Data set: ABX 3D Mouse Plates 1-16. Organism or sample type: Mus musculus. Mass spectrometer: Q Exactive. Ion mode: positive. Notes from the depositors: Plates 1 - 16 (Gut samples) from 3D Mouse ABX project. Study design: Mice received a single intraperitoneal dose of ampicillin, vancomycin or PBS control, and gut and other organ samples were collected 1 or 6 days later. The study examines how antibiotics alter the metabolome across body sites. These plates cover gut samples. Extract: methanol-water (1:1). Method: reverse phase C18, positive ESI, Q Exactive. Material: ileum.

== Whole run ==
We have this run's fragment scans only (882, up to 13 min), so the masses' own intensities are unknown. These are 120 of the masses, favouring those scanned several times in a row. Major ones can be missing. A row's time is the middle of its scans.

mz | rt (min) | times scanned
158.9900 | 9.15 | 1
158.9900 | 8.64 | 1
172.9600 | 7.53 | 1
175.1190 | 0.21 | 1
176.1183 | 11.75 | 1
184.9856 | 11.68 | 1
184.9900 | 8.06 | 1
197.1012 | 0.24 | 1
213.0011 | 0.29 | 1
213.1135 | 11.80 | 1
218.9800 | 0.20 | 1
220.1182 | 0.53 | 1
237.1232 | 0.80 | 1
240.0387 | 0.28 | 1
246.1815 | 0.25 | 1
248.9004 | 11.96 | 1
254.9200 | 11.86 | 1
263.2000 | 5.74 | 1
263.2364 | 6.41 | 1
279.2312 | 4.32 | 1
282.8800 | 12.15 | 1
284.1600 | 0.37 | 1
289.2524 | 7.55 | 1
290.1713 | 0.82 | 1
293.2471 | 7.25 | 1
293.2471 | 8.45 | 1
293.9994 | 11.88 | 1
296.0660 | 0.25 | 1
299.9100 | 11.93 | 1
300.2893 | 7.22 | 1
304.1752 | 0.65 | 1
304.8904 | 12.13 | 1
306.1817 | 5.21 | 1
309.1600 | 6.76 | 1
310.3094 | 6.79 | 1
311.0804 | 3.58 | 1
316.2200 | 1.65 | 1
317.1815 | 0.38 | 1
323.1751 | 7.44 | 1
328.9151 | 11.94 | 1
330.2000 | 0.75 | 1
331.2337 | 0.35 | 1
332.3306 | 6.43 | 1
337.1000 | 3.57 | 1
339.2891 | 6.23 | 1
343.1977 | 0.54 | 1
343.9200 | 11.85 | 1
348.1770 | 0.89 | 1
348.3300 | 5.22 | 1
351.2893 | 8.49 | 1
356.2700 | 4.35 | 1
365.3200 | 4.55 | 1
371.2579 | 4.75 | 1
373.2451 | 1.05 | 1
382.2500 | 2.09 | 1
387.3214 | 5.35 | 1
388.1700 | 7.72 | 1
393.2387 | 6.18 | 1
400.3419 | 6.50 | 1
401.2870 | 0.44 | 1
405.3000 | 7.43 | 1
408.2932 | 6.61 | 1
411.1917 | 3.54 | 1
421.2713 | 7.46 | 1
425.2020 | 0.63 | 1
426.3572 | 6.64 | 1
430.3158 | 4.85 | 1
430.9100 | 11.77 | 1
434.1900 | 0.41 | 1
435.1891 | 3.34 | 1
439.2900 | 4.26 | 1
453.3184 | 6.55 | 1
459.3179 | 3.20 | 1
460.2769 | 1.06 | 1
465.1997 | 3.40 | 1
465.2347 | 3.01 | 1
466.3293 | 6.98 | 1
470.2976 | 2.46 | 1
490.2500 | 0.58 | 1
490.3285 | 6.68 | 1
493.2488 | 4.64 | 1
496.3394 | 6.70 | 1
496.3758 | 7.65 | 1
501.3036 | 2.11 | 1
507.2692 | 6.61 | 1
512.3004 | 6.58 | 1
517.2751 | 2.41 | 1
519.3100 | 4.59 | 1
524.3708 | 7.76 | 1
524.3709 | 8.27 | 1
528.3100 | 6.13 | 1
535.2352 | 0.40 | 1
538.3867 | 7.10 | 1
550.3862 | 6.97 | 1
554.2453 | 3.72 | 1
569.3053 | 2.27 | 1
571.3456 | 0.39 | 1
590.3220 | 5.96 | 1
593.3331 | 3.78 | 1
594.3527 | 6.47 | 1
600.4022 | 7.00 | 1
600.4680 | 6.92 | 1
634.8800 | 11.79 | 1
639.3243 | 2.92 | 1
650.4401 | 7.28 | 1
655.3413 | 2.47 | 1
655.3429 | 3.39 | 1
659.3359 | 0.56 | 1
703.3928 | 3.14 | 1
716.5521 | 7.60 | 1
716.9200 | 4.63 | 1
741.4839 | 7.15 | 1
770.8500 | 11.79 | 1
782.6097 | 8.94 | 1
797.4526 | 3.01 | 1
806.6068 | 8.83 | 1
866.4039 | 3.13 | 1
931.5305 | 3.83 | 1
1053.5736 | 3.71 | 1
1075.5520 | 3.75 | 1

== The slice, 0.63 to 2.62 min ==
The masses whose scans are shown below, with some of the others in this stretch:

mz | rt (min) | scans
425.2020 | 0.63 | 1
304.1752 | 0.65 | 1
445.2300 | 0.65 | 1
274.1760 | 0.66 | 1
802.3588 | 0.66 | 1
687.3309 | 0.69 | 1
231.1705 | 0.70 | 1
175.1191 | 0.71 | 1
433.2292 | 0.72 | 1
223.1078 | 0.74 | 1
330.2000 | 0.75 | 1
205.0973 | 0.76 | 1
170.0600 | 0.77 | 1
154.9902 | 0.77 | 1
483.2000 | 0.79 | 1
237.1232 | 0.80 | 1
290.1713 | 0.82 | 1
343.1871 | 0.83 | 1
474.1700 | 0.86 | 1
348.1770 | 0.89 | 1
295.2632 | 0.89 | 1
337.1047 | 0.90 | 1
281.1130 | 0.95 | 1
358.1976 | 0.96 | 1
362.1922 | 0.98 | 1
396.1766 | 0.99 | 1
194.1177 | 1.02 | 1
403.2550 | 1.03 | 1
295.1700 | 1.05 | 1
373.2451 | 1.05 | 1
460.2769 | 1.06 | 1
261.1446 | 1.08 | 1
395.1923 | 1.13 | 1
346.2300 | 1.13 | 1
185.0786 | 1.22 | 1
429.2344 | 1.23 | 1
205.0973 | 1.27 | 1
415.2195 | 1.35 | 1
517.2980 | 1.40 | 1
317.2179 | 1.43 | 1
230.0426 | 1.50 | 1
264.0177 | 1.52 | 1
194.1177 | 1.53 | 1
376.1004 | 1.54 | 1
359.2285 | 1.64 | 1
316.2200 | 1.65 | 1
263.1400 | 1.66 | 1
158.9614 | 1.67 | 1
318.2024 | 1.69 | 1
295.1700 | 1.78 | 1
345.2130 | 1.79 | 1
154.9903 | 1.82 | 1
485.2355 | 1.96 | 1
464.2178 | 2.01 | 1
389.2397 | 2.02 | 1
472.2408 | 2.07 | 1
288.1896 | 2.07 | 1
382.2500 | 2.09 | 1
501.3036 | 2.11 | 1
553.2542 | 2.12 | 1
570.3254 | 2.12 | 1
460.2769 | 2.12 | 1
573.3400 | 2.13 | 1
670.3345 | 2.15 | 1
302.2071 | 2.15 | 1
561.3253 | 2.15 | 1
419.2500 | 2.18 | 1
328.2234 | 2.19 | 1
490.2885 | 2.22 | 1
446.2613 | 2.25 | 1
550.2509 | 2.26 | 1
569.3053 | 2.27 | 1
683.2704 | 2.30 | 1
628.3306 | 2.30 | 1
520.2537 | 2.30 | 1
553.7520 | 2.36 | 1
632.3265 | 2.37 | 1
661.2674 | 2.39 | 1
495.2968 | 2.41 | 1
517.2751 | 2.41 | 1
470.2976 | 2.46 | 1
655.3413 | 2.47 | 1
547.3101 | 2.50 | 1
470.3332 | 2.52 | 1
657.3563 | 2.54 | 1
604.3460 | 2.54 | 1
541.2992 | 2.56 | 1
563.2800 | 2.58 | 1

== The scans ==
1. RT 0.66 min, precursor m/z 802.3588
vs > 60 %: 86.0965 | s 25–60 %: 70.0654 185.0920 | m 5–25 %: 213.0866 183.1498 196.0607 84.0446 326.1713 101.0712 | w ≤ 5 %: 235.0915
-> Tentative composition C32H52N9O15+. A better scan would help confirm this. (p = 0.72).
Fragment ions: 70.0654: C4H8N+; 84.0446: C4H6NO+; 86.0965: C5H12N+; 101.0712: C4H9N2O+; 183.1498: C10H19N2O+; 185.0920: C8H13N2O3+; 196.0607: C9H10NO4+; 213.0866: C9H13N2O4+
Chance of each structure for C32H51N9O15 [M+H]+: CCC(C)C(NC(=O)C1CCCN1C(=O)C(N)CC(=O)O)C(=O)NC(CCC(N)=O)C(=O)NC(CC(N)=O)C(=O)NC(C(=O)NC(CC(=O)O)C(=O)O)C(C)O (in silico), p=0.11; not listed, p=0.89

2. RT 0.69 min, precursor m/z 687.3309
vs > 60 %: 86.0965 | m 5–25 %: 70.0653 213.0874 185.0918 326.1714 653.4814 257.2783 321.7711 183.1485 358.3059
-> Tentative composition C28H47N8O12+. (p = 0.65).
Fragment ions: 70.0653: C4H8N+; 86.0965: C5H12N+; 183.1485: C10H19N2O+; 185.0918: C8H13N2O3+; 213.0874: C9H13N2O4+; 358.3059: C19H40N3O3+

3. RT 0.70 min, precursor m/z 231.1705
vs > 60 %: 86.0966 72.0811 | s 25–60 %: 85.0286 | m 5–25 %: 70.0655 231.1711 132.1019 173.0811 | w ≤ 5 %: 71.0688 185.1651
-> [M+H]+ of C11H22N2O3; a weak lead is ValylIsoleucine, CCC(C)C(NC(=O)C(N)C(C)C)C(=O)O or something close to it. (p = 0.52). Class: Carboxylic acids and derivatives.
Fragment ions: 70.0655: C4H8N+ loss of C7H15NO3; 72.0811: C4H10N+ loss of C7H13NO3; 85.0286: C4H5O2+ loss of C7H18N2O; 86.0966: C5H12N+ loss of C6H11NO3; 132.1019: C6H14NO2+ loss of C5H9NO; 231.1711: C11H23N2O3+ precursor

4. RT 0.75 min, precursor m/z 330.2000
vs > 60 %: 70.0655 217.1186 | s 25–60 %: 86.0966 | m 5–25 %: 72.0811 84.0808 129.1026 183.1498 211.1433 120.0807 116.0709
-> C15H28N3O5+; most likely C15H27N3O5 as [M+H]+. No structure assigned. (p = 0.73).
Fragment ions: 70.0655: C4H8N+; 72.0811: C4H10N+; 84.0808: C5H10N+; 86.0966: C5H12N+; 116.0709: C5H10NO2+; 120.0807: C8H10N+; 129.1026: C6H13N2O+; 183.1498: C10H19N2O+ loss of C5H9NO4; 211.1433: C11H19N2O2+ loss of C4H9NO3; 217.1186: C9H17N2O4+ loss of C6H11NO
Chance of each structure for C15H27N3O5 [M+H]+: Ile-Pro-Thr, CCC(C)C(N)C(=O)N1CCCC1C(=O)NC(C(=O)O)C(C)O, p=0.07; Leu-Pro-Thr, CC(C)CC(N)C(=O)N1CCCC1C(=O)NC(C(=O)O)C(C)O, p=0.03; not listed, p=0.90

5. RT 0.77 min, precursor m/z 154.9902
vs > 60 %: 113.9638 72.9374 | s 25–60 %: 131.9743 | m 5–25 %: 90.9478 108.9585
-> Likely inorganic or metal-containing ion. (p = 0.80)

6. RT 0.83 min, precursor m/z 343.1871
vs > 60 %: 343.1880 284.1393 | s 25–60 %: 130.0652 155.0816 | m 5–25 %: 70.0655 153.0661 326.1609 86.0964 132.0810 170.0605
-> [M+H]+ of C17H22N6O2; a weak lead is NC(N)=NCCCC1NC(=O)C(Cc2c[nH]c3ccccc23)NC1=O or something close to it. (p = 0.54). Class: Indoles and derivatives.
Fragment ions: 70.0655: C4H8N+; 86.0964: C5H12N+; 130.0652: C9H8N+; 132.0810: C9H10N+; 153.0661: C7H9N2O2+ loss of C10H14N4; 155.0816: C7H11N2O2+ loss of C10H12N4; 170.0605: C11H8NO+ loss of C6H15N5O; 284.1393: C16H18N3O2+ loss of CH5N3; 326.1609: C17H20N5O2+ loss of NH3; 343.1880: C17H23N6O2+ precursor

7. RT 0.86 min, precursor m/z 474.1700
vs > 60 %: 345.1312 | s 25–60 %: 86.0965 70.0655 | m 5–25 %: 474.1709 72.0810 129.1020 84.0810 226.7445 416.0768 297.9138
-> [M+H]+ of C20H23N7O7; a weak lead is Folinic acid, Nc1nc(=O)c2c([nH]1)NCC(CNc1ccc(C(=O)NC(CCC(=O)O)C(=O)O)cc1)N2C=O or something close to it. (p = 0.61).
Fragment ions: 70.0655: C4H8N+; 72.0810: C4H10N+; 84.0810: C5H10N+; 86.0965: C5H12N+; 129.1020: C6H13N2O+; 345.1312: C15H17N6O4+ loss of C5H7NO3; 474.1709: C20H24N7O7+ precursor
Chance of each structure for C20H23N7O7 [M+H]+: Folinic acid, Nc1nc(=O)c2c([nH]1)NCC(CNc1ccc(C(=O)NC(CCC(=O)O)C(=O)O)cc1)N2C=O, p=0.50; 10-Formyltetrahydrofolate, Nc1nc2c(c(=O)[nH]1)NC(CN(C=O)c1ccc(C(=O)NC(CCC(=O)O)C(=O)O)cc1)CN2, p=0.12; Nc1nc(O)c2c(n1)NC(CNc1ccc(C(=O)NC(CCC(=O)O)C(=O)O)cc1)CN2C=O, p=0.07; CN1C(=O)c2nc(N)nc(=O)n2CC1CNc1ccc(C(=O)NC(CCC(=O)O)C(=O)O)cc1, p=0.05; Nc1nc2c(c(=O)[nH]1)NC(CNc1ccc(C(=O)NC(CCC(=O)O)C(=O)O)cc1)CN2C=O, p=0.05; not listed, p=0.21

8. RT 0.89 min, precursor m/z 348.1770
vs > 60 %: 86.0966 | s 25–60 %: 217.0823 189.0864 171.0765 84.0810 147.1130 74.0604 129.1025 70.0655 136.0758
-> C14H26N3O7+; most likely C14H25N3O7 as [M+H]+. No structure assigned. A better scan would help confirm this. (p = 0.79).
Fragment ions: 70.0655: C4H8N+; 74.0604: C3H8NO+; 84.0810: C5H10N+; 86.0966: C5H12N+; 129.1025: C6H13N2O+; 136.0758: C8H10NO+; 147.1130: C6H15N2O2+; 171.0765: C7H11N2O3+ loss of C7H15NO4; 189.0864: C7H13N2O4+ loss of C7H13NO3; 217.0823: C8H13N2O5+ loss of C6H13NO2
Chance of each structure for C14H25N3O7 [M+H]+: Thr-Asp-Ile, CCC(C)C(NC(=O)C(CC(=O)O)NC(=O)C(N)C(C)O)C(=O)O, p=0.21; Thr-Asp-Leu, CC(C)CC(NC(=O)C(CC(=O)O)NC(=O)C(N)C(C)O)C(=O)O, p=0.07; not listed, p=0.72

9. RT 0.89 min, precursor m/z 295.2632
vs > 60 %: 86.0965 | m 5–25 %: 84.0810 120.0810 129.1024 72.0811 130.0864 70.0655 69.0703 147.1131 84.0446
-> Fragments with one fitting formula: 86.0965 C5H12N+, 84.0810 C5H10N+, 84.0446 C4H6NO+, 72.0811 C4H10N+, 70.0655 C4H8N+, 69.0703 C5H9+. Commonly read as 86.0965 (leucine or isoleucine immonium), 84.0810 (lysine or pipecolate immonium), though other structures fit.

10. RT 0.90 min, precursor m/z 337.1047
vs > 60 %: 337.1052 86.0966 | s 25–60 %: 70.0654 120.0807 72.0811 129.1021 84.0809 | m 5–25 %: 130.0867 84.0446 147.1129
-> Fragments with one fitting formula: 147.1129 C6H15N2O2+, 130.0867 C6H12NO2+, 129.1021 C6H13N2O+, 120.0807 C8H10N+, 86.0966 C5H12N+, 84.0809 C5H10N+, 84.0446 C4H6NO+, 72.0811 C4H10N+, 70.0654 C4H8N+. Commonly read as 120.0807 (phenylalanine immonium), 86.0966 (leucine or isoleucine immonium), 84.0809 (lysine or pipecolate immonium), though other structures fit.

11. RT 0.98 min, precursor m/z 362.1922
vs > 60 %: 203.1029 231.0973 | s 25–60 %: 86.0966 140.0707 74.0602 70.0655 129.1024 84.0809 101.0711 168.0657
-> C15H28N3O7+; most likely C15H27N3O7 as [M+H]+. No structure assigned. (p = 0.98). Class: Polypeptides.
Fragment ions: 70.0655: C4H8N+; 74.0602: C3H8NO+; 84.0809: C5H10N+; 86.0966: C5H12N+; 101.0711: C4H9N2O+; 129.1024: C6H13N2O+; 140.0707: C7H10NO2+; 168.0657: C8H10NO3+ loss of C7H18N2O4; 203.1029: C8H15N2O4+ loss of C7H13NO3; 231.0973: C9H15N2O5+ loss of C6H13NO2
Chance of each structure for C15H27N3O7 [M+H]+: Thr-Glu-Leu, CC(C)CC(NC(=O)C(CCC(=O)O)NC(=O)C(N)C(C)O)C(=O)O, p=0.25; Thr-Glu-Ile, CCC(C)C(NC(=O)C(CCC(=O)O)NC(=O)C(N)C(C)O)C(=O)O, p=0.09; not listed, p=0.66

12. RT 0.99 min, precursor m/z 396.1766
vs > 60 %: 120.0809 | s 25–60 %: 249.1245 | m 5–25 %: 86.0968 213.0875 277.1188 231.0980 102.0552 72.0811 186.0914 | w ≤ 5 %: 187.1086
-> [M+H]+ of C18H25N3O7; a weak lead is Phe-Glu-Thr, CC(O)C(NC(=O)C(CCC(=O)O)NC(=O)C(N)Cc1ccccc1)C(=O)O or something close to it. (p = 0.52).
Fragment ions: 72.0811: C4H10N+; 86.0968: C5H12N+; 102.0552: C4H8NO2+; 120.0809: C8H10N+; 186.0914: C12H12NO+; 213.0875: C9H13N2O4+ loss of C9H13NO3; 231.0980: C9H15N2O5+ loss of C9H11NO2; 249.1245: C13H17N2O3+ loss of C5H9NO4; 277.1188: C14H17N2O4+ loss of C4H9NO3
Chance of each structure for C18H25N3O7 [M+H]+: Phe-Glu-Thr, CC(O)C(NC(=O)C(CCC(=O)O)NC(=O)C(N)Cc1ccccc1)C(=O)O, p=0.40; Glu-Phe-Thr, CC(O)C(NC(=O)C(Cc1ccccc1)NC(=O)C(N)CCC(=O)O)C(=O)O, p=0.20; not listed, p=0.40

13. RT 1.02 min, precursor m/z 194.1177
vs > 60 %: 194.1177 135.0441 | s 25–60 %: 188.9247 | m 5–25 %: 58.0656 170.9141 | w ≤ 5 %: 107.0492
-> [M]+ of C11H16NO2; a weak lead is (4-carboxyphenyl)methyl-trimethylazanium, C[N+](C)(C)Cc1ccc(C(=O)O)cc1 or something close to it. (p = 0.52). Class: Benzene and substituted derivatives.
Fragment ions: 58.0656: C3H8N+ loss of C8H8O2; 107.0492: C7H7O+ loss of C4H9NO; 135.0441: C8H7O2+ loss of C3H9N; 194.1177: C11H16NO2+ precursor
Chance of each structure for C11H16NO2 [M]+: (4-carboxyphenyl)methyl-trimethylazanium, C[N+](C)(C)Cc1ccc(C(=O)O)cc1, p=0.43; (3-carboxyphenyl)methyl-trimethylazanium, C[N+](C)(C)Cc1cccc(C(=O)O)c1, p=0.03; not listed, p=0.54

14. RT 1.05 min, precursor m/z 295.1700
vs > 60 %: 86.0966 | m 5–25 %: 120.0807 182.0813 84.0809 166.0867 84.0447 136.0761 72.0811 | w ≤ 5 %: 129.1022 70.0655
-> Fragments with one fitting formula: 120.0807 C8H10N+, 86.0966 C5H12N+, 84.0809 C5H10N+, 84.0447 C4H6NO+, 72.0811 C4H10N+. Commonly read as 86.0966 (leucine or isoleucine immonium), though other structures fit.

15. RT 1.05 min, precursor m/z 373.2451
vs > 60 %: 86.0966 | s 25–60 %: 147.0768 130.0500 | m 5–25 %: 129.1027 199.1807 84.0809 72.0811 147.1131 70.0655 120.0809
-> [M+H]+ of C17H32N4O5; a weak lead is Ile-Ile-Gln, CCC(C)C(N)C(=O)NC(C(=O)NC(CCC(N)=O)C(=O)O)C(C)CC or something close to it. (p = 0.52).
Fragment ions: 70.0655: C4H8N+; 72.0811: C4H10N+; 84.0809: C5H10N+; 86.0966: C5H12N+; 120.0809: C8H10N+; 129.1027: C6H13N2O+; 130.0500: C5H8NO3+; 147.0768: C5H11N2O3+; 147.1131: C6H15N2O2+; 199.1807: C11H23N2O+ loss of C6H10N2O4
Chance of each structure for C17H32N4O5 [M+H]+: Ile-Ile-Gln, CCC(C)C(N)C(=O)NC(C(=O)NC(CCC(N)=O)C(=O)O)C(C)CC, p=0.16; Ile-Leu-Gln, CCC(C)C(N)C(=O)NC(CC(C)C)C(=O)NC(CCC(N)=O)C(=O)O, p=0.05; Leu-Ile-Gln, CCC(C)C(NC(=O)C(N)CC(C)C)C(=O)NC(CCC(N)=O)C(=O)O, p=0.04; Leu-Leu-Gln, CC(C)CC(N)C(=O)NC(CC(C)C)C(=O)NC(CCC(N)=O)C(=O)O, p=0.04; not listed, p=0.71

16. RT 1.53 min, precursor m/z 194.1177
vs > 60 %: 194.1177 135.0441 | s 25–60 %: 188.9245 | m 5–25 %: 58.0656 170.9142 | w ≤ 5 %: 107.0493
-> [M]+ of C11H16NO2; a weak lead is (4-carboxyphenyl)methyl-trimethylazanium, C[N+](C)(C)Cc1ccc(C(=O)O)cc1 or something close to it. (p = 0.52). Class: Benzene and substituted derivatives.
Fragment ions: 58.0656: C3H8N+ loss of C8H8O2; 135.0441: C8H7O2+ loss of C3H9N; 194.1177: C11H16NO2+ precursor
Chance of each structure for C11H16NO2 [M]+: (4-carboxyphenyl)methyl-trimethylazanium, C[N+](C)(C)Cc1ccc(C(=O)O)cc1, p=0.43; (3-carboxyphenyl)methyl-trimethylazanium, C[N+](C)(C)Cc1cccc(C(=O)O)c1, p=0.03; not listed, p=0.54

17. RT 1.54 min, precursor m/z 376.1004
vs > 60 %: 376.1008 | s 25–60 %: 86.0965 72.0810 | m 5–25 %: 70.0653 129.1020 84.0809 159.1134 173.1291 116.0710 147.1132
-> Fragments with one fitting formula: 159.1134 C7H15N2O2+, 147.1132 C6H15N2O2+, 116.0710 C5H10NO2+, 86.0965 C5H12N+, 84.0809 C5H10N+, 72.0810 C4H10N+, 70.0653 C4H8N+. Commonly read as 86.0965 (leucine or isoleucine immonium), 84.0809 (lysine or pipecolate immonium), 70.0653 (proline immonium), though other structures fit.

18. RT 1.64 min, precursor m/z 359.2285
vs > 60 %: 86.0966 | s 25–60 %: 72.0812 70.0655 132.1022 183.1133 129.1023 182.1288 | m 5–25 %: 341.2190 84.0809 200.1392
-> [M+H]+ of C16H30N4O5; a weak lead is Gln-Val-Leu, CC(C)CC(NC(=O)C(NC(=O)C(N)CCC(N)=O)C(C)C)C(=O)O or something close to it. (p = 0.51).
Fragment ions: 70.0655: C4H8N+; 72.0812: C4H10N+; 84.0809: C5H10N+; 86.0966: C5H12N+; 129.1023: C6H13N2O+; 132.1022: C6H14NO2+; 182.1288: C9H16N3O+ loss of C7H15NO4; 183.1133: C9H15N2O2+ loss of C7H16N2O3; 200.1392: C9H18N3O2+ loss of C7H13NO3; 341.2190: C16H29N4O4+ loss of H2O
Chance of each structure for C16H30N4O5 [M+H]+: Gln-Val-Leu, CC(C)CC(NC(=O)C(NC(=O)C(N)CCC(N)=O)C(C)C)C(=O)O, p=0.17; Gln-Val-Ile, CCC(C)C(NC(=O)C(NC(=O)C(N)CCC(N)=O)C(C)C)C(=O)O, p=0.10; Gln-Leu-Val, CC(C)CC(NC(=O)C(N)CCC(N)=O)C(=O)NC(C(=O)O)C(C)C, p=0.05; not listed, p=0.68

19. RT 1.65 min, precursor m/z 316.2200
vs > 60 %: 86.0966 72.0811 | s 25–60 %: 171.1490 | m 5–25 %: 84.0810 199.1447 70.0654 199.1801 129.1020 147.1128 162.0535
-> C15H30N3O4+; most likely C15H29N3O4 as [M+H]+. No structure assigned. (p = 0.74).
Fragment ions: 70.0654: C4H8N+; 72.0811: C4H10N+; 84.0810: C5H10N+; 86.0966: C5H12N+; 129.1020: C6H13N2O+ loss of C9H17NO3; 147.1128: C6H15N2O2+ loss of C9H15NO2; 171.1490: C9H19N2O+ loss of C6H11NO3; 199.1447: C10H19N2O2+ loss of C5H11NO2; 199.1801: C11H23N2O+ loss of C4H7NO3
Chance of each structure for C15H29N3O4 [M+H]+: Ile-Ile-Ala, CCC(C)C(N)C(=O)NC(C(=O)NC(C)C(=O)O)C(C)CC, p=0.09; Leu-Ile-Ala, CCC(C)C(NC(=O)C(N)CC(C)C)C(=O)NC(C)C(=O)O, p=0.09; Ile-Leu-Ala, CCC(C)C(N)C(=O)NC(CC(C)C)C(=O)NC(C)C(=O)O, p=0.04; not listed, p=0.78

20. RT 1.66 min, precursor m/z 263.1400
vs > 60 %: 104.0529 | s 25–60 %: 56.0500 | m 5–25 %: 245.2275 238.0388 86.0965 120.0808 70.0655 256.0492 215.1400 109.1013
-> Tentative composition C14H19N2O3+. A better scan would help confirm this. Some main peaks are unassigned, so the spectrum may be mixed.

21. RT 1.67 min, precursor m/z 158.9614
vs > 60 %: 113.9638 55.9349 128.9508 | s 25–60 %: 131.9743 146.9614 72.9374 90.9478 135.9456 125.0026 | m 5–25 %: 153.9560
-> Likely salt cluster ion. (p = 0.80)

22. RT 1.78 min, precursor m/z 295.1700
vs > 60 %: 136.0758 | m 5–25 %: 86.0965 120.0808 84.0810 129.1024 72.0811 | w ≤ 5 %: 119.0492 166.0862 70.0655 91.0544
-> Fragments with one fitting formula: 129.1024 C6H13N2O+, 120.0808 C8H10N+, 86.0965 C5H12N+, 84.0810 C5H10N+, 72.0811 C4H10N+.

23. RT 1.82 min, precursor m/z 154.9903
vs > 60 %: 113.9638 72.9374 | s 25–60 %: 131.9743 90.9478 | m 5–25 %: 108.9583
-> Likely inorganic or metal-containing ion. (p = 0.80)

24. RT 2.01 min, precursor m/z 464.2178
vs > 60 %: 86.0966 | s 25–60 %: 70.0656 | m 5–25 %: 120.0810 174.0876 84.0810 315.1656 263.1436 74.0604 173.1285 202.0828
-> C18H34N5O7S+; most likely C18H33N5O7S as [M+H]+. No structure assigned. (p = 0.78).
Fragment ions: 70.0656: C4H8N+; 74.0604: C3H8NO+; 84.0810: C5H10N+; 86.0966: C5H12N+; 120.0810: C8H10N+; 173.1285: C8H17N2O2+; 174.0876: C6H12N3O3+; 202.0828: C7H12N3O4+; 263.1436: C11H23N2O3S+; 315.1656: C13H23N4O5+ loss of C5H11NO2S
Chance of each structure for C18H33N5O7S [M+H]+: CCC(C)C(NC(=O)C(CO)NC(=O)C(N)CC(N)=O)C(=O)NC(CCSC)C(=O)O (in silico), p=0.10; CSCCC(NC(=O)C(CC(C)C)NC(=O)C(CO)NC(=O)C(N)CC(N)=O)C(=O)O (in silico), p=0.06; not listed, p=0.84

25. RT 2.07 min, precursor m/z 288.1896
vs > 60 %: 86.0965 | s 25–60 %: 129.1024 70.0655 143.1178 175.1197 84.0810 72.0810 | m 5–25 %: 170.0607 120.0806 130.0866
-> Fragments with one fitting formula: 86.0965 C5H12N+, 84.0810 C5H10N+, 72.0810 C4H10N+, 70.0655 C4H8N+. Commonly read as 86.0965 (leucine or isoleucine immonium), 84.0810 (lysine or pipecolate immonium), 70.0655 (proline immonium), though other structures fit.

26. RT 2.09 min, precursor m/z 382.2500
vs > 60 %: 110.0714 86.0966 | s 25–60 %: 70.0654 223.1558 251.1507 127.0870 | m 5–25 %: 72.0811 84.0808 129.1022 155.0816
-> Fragments with one fitting formula: 155.0816 C7H11N2O2+, 129.1022 C6H13N2O+, 127.0870 C6H11N2O+, 110.0714 C5H8N3+, 86.0966 C5H12N+, 84.0808 C5H10N+, 72.0811 C4H10N+, 70.0654 C4H8N+. Commonly read as 110.0714 (histidine immonium), 86.0966 (leucine or isoleucine immonium), 84.0808 (lysine or pipecolate immonium), though other structures fit.

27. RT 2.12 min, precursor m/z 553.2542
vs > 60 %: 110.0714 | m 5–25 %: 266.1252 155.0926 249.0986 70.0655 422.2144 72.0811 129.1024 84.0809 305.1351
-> Tentative composition C23H37N8O6S+. (p = 0.83).
Fragment ions: 70.0655: C4H8N+; 72.0811: C4H10N+; 84.0809: C5H10N+; 110.0714: C5H8N3+; 129.1024: C6H13N2O+; 155.0926: C6H11N4O+; 249.0986: C11H13N4O3+; 266.1252: C11H16N5O3+; 422.2144: C18H28N7O5+ loss of C5H9NOS

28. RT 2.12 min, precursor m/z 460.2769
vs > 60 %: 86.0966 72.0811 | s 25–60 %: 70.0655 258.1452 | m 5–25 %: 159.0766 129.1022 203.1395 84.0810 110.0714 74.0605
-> C20H38N5O7+; most likely C20H37N5O7 as [M+H]+. No structure assigned. A better scan would help confirm this. (p = 0.92).
Fragment ions: 70.0655: C4H8N+; 72.0811: C4H10N+; 74.0605: C3H8NO+; 84.0810: C5H10N+; 86.0966: C5H12N+; 110.0714: C5H8N3+; 129.1022: C6H13N2O+; 159.0766: C6H11N2O3+; 203.1395: C9H19N2O3+; 258.1452: C11H20N3O4+

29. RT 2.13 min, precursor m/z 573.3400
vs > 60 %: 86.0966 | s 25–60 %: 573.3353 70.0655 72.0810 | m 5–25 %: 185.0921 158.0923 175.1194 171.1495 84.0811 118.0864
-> Fragments with one fitting formula: 171.1495 C9H19N2O+, 158.0923 C6H12N3O2+, 118.0864 C5H12NO2+, 86.0966 C5H12N+, 84.0811 C5H10N+, 72.0810 C4H10N+, 70.0655 C4H8N+. Commonly read as 86.0966 (leucine or isoleucine immonium), 70.0655 (proline immonium), though other structures fit.

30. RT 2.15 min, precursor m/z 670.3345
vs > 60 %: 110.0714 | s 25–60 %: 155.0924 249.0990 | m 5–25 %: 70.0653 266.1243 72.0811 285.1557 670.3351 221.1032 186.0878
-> C28H48N9O8S+; most likely C28H47N9O8S as [M+H]+. No structure assigned. (p = 0.80). Class: Carboxylic acids and derivatives.
Fragment ions: 70.0653: C4H8N+; 72.0811: C4H10N+; 110.0714: C5H8N3+; 155.0924: C6H11N4O+; 186.0878: C7H12N3O3+; 221.1032: C10H13N4O2+; 249.0990: C11H13N4O3+; 670.3351: C28H48N9O8S+ precursor

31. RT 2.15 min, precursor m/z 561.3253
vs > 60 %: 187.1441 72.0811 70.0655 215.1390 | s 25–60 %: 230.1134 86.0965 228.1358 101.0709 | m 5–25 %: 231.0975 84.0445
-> C24H45N6O9+; most likely C24H44N6O9 as [M+H]+. No structure assigned. (p = 0.71).
Fragment ions: 70.0655: C4H8N+; 72.0811: C4H10N+; 84.0445: C4H6NO+; 86.0965: C5H12N+; 101.0709: C4H9N2O+; 187.1441: C9H19N2O2+; 215.1390: C10H19N2O3+; 230.1134: C9H16N3O4+; 231.0975: C9H15N2O5+

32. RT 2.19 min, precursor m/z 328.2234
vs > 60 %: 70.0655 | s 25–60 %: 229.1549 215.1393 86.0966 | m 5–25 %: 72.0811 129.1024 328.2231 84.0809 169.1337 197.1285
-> C16H30N3O4+; most likely C16H29N3O4 as [M+H]+. No structure assigned. (p = 0.98).
Fragment ions: 70.0655: C4H8N+; 72.0811: C4H10N+; 84.0809: C5H10N+; 86.0966: C5H12N+; 129.1024: C6H13N2O+ loss of C10H17NO3; 169.1337: C9H17N2O+ loss of C7H13NO3; 197.1285: C10H17N2O2+ loss of C6H13NO2; 215.1393: C10H19N2O3+ loss of C6H11NO; 229.1549: C11H21N2O3+ loss of C5H9NO; 328.2231: C16H30N3O4+ precursor
Chance of each structure for C16H29N3O4 [M+H]+: Ile-Pro-Val, CCC(C)C(N)C(=O)N1CCCC1C(=O)NC(C(=O)O)C(C)C, p=0.28; Leu-Pro-Val, CC(C)CC(N)C(=O)N1CCCC1C(=O)NC(C(=O)O)C(C)C, p=0.10; CCC(C)C(NC(=O)C1CCCN1C(=O)C(N)C(C)C)C(=O)O, p=0.03; not listed, p=0.59

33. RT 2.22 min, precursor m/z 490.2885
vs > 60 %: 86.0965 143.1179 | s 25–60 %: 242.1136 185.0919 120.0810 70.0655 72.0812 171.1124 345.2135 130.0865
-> C21H40N5O8+; most likely C21H39N5O8 as [M+H]+. No structure assigned. (p = 0.89).
Fragment ions: 70.0655: C4H8N+; 72.0812: C4H10N+; 86.0965: C5H12N+; 120.0810: C8H10N+; 130.0865: C6H12NO2+; 143.1179: C7H15N2O+; 171.1124: C8H15N2O2+; 185.0919: C8H13N2O3+; 242.1136: C10H16N3O4+; 345.2135: C15H29N4O5+ loss of C6H11NO3

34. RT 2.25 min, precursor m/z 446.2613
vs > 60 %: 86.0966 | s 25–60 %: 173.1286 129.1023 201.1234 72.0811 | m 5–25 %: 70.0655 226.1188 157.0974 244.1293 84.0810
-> C19H36N5O7+; most likely C19H35N5O7 as [M+H]+. No structure assigned. (p = 0.72).
Fragment ions: 70.0655: C4H8N+; 72.0811: C4H10N+; 84.0810: C5H10N+; 86.0966: C5H12N+; 129.1023: C6H13N2O+; 157.0974: C7H13N2O2+; 173.1286: C8H17N2O2+; 201.1234: C9H17N2O3+; 226.1188: C10H16N3O3+; 244.1293: C10H18N3O4+

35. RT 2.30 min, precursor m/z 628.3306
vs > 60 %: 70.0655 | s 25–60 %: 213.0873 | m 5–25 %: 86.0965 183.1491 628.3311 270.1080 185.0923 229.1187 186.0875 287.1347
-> C27H46N7O10+; most likely C27H45N7O10 as [M+H]+. No structure assigned. (p = 0.81).
Fragment ions: 70.0655: C4H8N+; 86.0965: C5H12N+; 183.1491: C10H19N2O+; 185.0923: C8H13N2O3+; 186.0875: C7H12N3O3+; 213.0873: C9H13N2O4+; 229.1187: C10H17N2O4+; 270.1080: C11H16N3O5+; 628.3311: C27H46N7O10+ precursor

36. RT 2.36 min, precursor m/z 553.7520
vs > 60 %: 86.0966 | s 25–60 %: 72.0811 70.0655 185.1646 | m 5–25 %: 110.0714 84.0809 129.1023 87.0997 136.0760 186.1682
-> Fragments with one fitting formula: 136.0760 C8H10NO+, 129.1023 C6H13N2O+, 110.0714 C5H8N3+, 86.0966 C5H12N+, 84.0809 C5H10N+, 72.0811 C4H10N+, 70.0655 C4H8N+. Commonly read as 110.0714 (histidine immonium), 86.0966 (leucine or isoleucine immonium), 70.0655 (proline immonium), though other structures fit.

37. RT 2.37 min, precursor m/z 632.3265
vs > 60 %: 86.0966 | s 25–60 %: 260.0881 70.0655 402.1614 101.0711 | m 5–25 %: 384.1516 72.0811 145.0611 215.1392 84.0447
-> C26H46N7O11+; most likely C26H45N7O11 as [M+H]+. No structure assigned. (p = 0.74).
Fragment ions: 70.0655: C4H8N+; 72.0811: C4H10N+; 84.0447: C4H6NO+; 86.0966: C5H12N+; 101.0711: C4H9N2O+; 145.0611: C5H9N2O3+; 215.1392: C10H19N2O3+; 260.0881: C9H14N3O6+; 402.1614: C15H24N5O8+

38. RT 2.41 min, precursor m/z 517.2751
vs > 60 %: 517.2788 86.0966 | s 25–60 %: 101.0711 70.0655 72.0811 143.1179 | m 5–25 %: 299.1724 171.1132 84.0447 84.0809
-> Tentative composition C25H37N6O6+. This spectrum alone may not be enough to confirm it. (p = 0.52).
Fragment ions: 70.0655: C4H8N+; 72.0811: C4H10N+; 84.0447: C4H6NO+; 84.0809: C5H10N+; 86.0966: C5H12N+; 101.0711: C4H9N2O+; 143.1179: C7H15N2O+; 171.1132: C8H15N2O2+; 299.1724: C13H23N4O4+; 517.2788: C25H37N6O6+ precursor

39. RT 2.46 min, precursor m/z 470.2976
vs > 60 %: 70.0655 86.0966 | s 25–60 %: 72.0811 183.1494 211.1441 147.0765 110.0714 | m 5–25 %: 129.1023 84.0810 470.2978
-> Tentative composition C22H40N5O6+. Another ion of the same compound would help confirm this. (p = 0.75).
Fragment ions: 70.0655: C4H8N+; 72.0811: C4H10N+; 84.0810: C5H10N+; 86.0966: C5H12N+; 110.0714: C5H8N3+; 129.1023: C6H13N2O+; 147.0765: C5H11N2O3+; 183.1494: C10H19N2O+; 211.1441: C11H19N2O2+; 470.2978: C22H40N5O6+ precursor

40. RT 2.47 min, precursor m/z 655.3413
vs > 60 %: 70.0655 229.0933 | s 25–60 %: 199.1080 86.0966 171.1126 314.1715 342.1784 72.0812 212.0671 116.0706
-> C28H47N8O10+; most likely C28H46N8O10 as [M+H]+. No structure assigned. (p = 0.73). Class: Polypeptides.
Fragment ions: 70.0655: C4H8N+; 72.0812: C4H10N+; 86.0966: C5H12N+; 116.0706: C5H10NO2+; 171.1126: C8H15N2O2+; 199.1080: C9H15N2O3+; 212.0671: C8H10N3O4+; 229.0933: C8H13N4O4+; 342.1784: C14H24N5O5+

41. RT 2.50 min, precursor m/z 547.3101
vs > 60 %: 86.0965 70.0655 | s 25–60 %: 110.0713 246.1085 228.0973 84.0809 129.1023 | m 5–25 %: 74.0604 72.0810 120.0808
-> Tentative composition C28H43N4O7+. This spectrum alone may not be enough to confirm it. (p = 0.65).
Fragment ions: 70.0655: C4H8N+; 72.0810: C4H10N+; 74.0604: C3H8NO+; 84.0809: C5H10N+; 86.0965: C5H12N+; 110.0713: C5H8N3+; 120.0808: C8H10N+; 129.1023: C6H13N2O+; 228.0973: C9H14N3O4+; 246.1085: C9H16N3O5+

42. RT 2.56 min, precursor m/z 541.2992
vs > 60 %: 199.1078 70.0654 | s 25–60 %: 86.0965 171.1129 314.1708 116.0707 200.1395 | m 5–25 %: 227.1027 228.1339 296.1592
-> C24H41N6O8+; most likely C24H40N6O8 as [M+H]+. No structure assigned. (p = 0.80).
Fragment ions: 70.0654: C4H8N+; 86.0965: C5H12N+; 116.0707: C5H10NO2+; 171.1129: C8H15N2O2+; 199.1078: C9H15N2O3+; 200.1395: C9H18N3O2+; 227.1027: C10H15N2O4+; 228.1339: C10H18N3O3+; 314.1708: C14H24N3O5+

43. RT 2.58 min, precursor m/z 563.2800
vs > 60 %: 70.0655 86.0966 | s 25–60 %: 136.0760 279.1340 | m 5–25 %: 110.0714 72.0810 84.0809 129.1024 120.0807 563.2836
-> Elutes with scan 42, and the two masses fit one molecule, C24H40N6O8, as [M+H]+ there and [M+Na]+ here. That would make the ion C24H40N6NaO8+.
Fragment ions: 70.0655: C4H8N+; 72.0810: C4H10N+; 84.0809: C5H10N+; 86.0966: C5H12N+; 110.0714: C5H8N3+; 120.0807: C8H10N+; 129.1024: C6H13N2O+; 136.0760: C8H10NO+; 563.2836: C24H40N6NaO8+ precursor

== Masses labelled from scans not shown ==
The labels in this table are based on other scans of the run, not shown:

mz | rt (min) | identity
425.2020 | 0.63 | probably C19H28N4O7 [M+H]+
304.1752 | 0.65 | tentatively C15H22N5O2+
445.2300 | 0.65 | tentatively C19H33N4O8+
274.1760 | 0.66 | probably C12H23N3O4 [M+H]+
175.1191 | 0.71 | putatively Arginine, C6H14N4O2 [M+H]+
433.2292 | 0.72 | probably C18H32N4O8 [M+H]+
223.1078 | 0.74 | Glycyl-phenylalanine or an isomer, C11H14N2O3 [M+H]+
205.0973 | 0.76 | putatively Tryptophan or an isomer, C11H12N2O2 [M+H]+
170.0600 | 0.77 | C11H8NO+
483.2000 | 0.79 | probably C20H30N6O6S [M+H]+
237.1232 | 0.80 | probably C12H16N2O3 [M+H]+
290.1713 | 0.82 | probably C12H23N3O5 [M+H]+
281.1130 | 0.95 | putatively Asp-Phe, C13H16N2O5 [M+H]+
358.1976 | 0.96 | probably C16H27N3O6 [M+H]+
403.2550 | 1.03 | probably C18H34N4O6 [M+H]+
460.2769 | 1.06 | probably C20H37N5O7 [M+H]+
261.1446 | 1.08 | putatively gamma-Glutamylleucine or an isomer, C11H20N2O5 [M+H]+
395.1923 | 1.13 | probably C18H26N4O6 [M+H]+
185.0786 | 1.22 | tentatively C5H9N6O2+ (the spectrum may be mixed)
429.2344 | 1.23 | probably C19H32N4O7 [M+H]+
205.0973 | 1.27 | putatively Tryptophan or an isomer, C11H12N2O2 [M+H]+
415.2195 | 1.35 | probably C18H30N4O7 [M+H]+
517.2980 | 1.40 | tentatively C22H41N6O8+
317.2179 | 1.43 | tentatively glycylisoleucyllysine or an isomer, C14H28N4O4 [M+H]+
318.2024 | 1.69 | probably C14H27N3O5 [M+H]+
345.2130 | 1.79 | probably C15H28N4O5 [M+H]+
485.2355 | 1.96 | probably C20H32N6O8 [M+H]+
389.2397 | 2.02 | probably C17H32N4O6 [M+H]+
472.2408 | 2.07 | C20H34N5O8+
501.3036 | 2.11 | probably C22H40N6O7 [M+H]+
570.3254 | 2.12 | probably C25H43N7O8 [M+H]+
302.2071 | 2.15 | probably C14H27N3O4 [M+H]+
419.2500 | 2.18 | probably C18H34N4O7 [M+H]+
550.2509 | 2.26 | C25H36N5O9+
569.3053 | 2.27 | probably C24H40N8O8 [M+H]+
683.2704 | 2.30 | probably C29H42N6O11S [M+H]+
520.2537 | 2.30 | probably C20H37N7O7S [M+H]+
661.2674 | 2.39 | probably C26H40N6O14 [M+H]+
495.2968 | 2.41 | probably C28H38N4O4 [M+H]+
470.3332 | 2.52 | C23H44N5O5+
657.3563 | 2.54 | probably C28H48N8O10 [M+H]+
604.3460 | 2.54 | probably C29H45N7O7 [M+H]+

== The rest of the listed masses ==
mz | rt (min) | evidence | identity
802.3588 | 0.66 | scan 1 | tentatively C32H52N9O15+
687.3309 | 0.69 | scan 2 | tentatively C28H47N8O12+
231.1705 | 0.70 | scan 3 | tentatively ValylIsoleucine or an isomer, C11H22N2O3 [M+H]+
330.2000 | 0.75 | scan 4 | probably C15H27N3O5 [M+H]+
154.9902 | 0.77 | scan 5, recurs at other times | probably an inorganic or metal-containing ion (perhaps background, or a peak's tail)
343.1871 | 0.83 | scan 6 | tentatively NC(N)=NCCCC1NC(=O)C(Cc2c[nH]c3ccccc23)NC1=O or an isomer, C17H22N6O2 [M+H]+
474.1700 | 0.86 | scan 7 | tentatively Folinic acid or an isomer, C20H23N7O7 [M+H]+
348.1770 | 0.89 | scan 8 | probably C14H25N3O7 [M+H]+
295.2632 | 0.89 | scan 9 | unassigned
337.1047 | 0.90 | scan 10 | unassigned
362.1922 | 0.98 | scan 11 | probably C15H27N3O7 [M+H]+
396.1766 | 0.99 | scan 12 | tentatively Phe-Glu-Thr or an isomer, C18H25N3O7 [M+H]+
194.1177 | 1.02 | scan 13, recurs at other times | tentatively (4-carboxyphenyl)methyl-trimethylazanium or an isomer, C11H16NO2 [M]+, usually a lab contaminant (perhaps background, or a peak's tail)
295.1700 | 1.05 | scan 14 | unassigned
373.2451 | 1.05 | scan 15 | tentatively Ile-Ile-Gln or an isomer, C17H32N4O5 [M+H]+
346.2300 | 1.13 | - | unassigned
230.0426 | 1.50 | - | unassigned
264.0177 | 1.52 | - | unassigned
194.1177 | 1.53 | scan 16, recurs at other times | tentatively (4-carboxyphenyl)methyl-trimethylazanium or an isomer, C11H16NO2 [M]+, usually a lab contaminant (perhaps background, or a peak's tail)
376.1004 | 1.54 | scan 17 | unassigned
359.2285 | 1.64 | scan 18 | tentatively Gln-Val-Leu or an isomer, C16H30N4O5 [M+H]+
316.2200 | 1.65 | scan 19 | probably C15H29N3O4 [M+H]+
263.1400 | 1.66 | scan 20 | tentatively C14H19N2O3+ (the spectrum may be mixed)
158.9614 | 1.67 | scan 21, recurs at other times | probably a salt cluster ion (perhaps background, or a peak's tail)
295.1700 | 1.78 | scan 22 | unassigned
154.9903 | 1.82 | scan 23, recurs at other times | probably an inorganic or metal-containing ion (perhaps background, or a peak's tail)
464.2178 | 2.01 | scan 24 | probably C18H33N5O7S [M+H]+
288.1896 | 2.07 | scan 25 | unassigned
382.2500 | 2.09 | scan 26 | unassigned
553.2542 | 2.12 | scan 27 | tentatively C23H37N8O6S+
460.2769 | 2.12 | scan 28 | probably C20H37N5O7 [M+H]+
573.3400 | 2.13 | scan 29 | unassigned
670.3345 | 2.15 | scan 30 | probably C28H47N9O8S [M+H]+
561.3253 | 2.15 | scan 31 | probably C24H44N6O9 [M+H]+
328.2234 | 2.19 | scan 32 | probably C16H29N3O4 [M+H]+
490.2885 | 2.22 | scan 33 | probably C21H39N5O8 [M+H]+
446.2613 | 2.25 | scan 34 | probably C19H35N5O7 [M+H]+
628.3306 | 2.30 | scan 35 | probably C27H45N7O10 [M+H]+
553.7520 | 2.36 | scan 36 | unassigned
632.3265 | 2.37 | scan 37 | probably C26H45N7O11 [M+H]+
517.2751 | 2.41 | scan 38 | tentatively C25H37N6O6+
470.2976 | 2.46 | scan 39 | tentatively C22H40N5O6+
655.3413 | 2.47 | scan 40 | probably C28H46N8O10 [M+H]+
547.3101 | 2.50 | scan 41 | tentatively C28H43N4O7+
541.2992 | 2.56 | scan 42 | probably C24H40N6O8 [M+H]+
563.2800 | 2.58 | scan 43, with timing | probably [M+Na]+ of the molecule that gives 541.2992 (C24H40N6O8)

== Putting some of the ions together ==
- At 2.56 min, 2 masses probably come from one molecule, C24H40N6O8: 541.2992 [M+H]+ and 563.2800 [M+Na]+.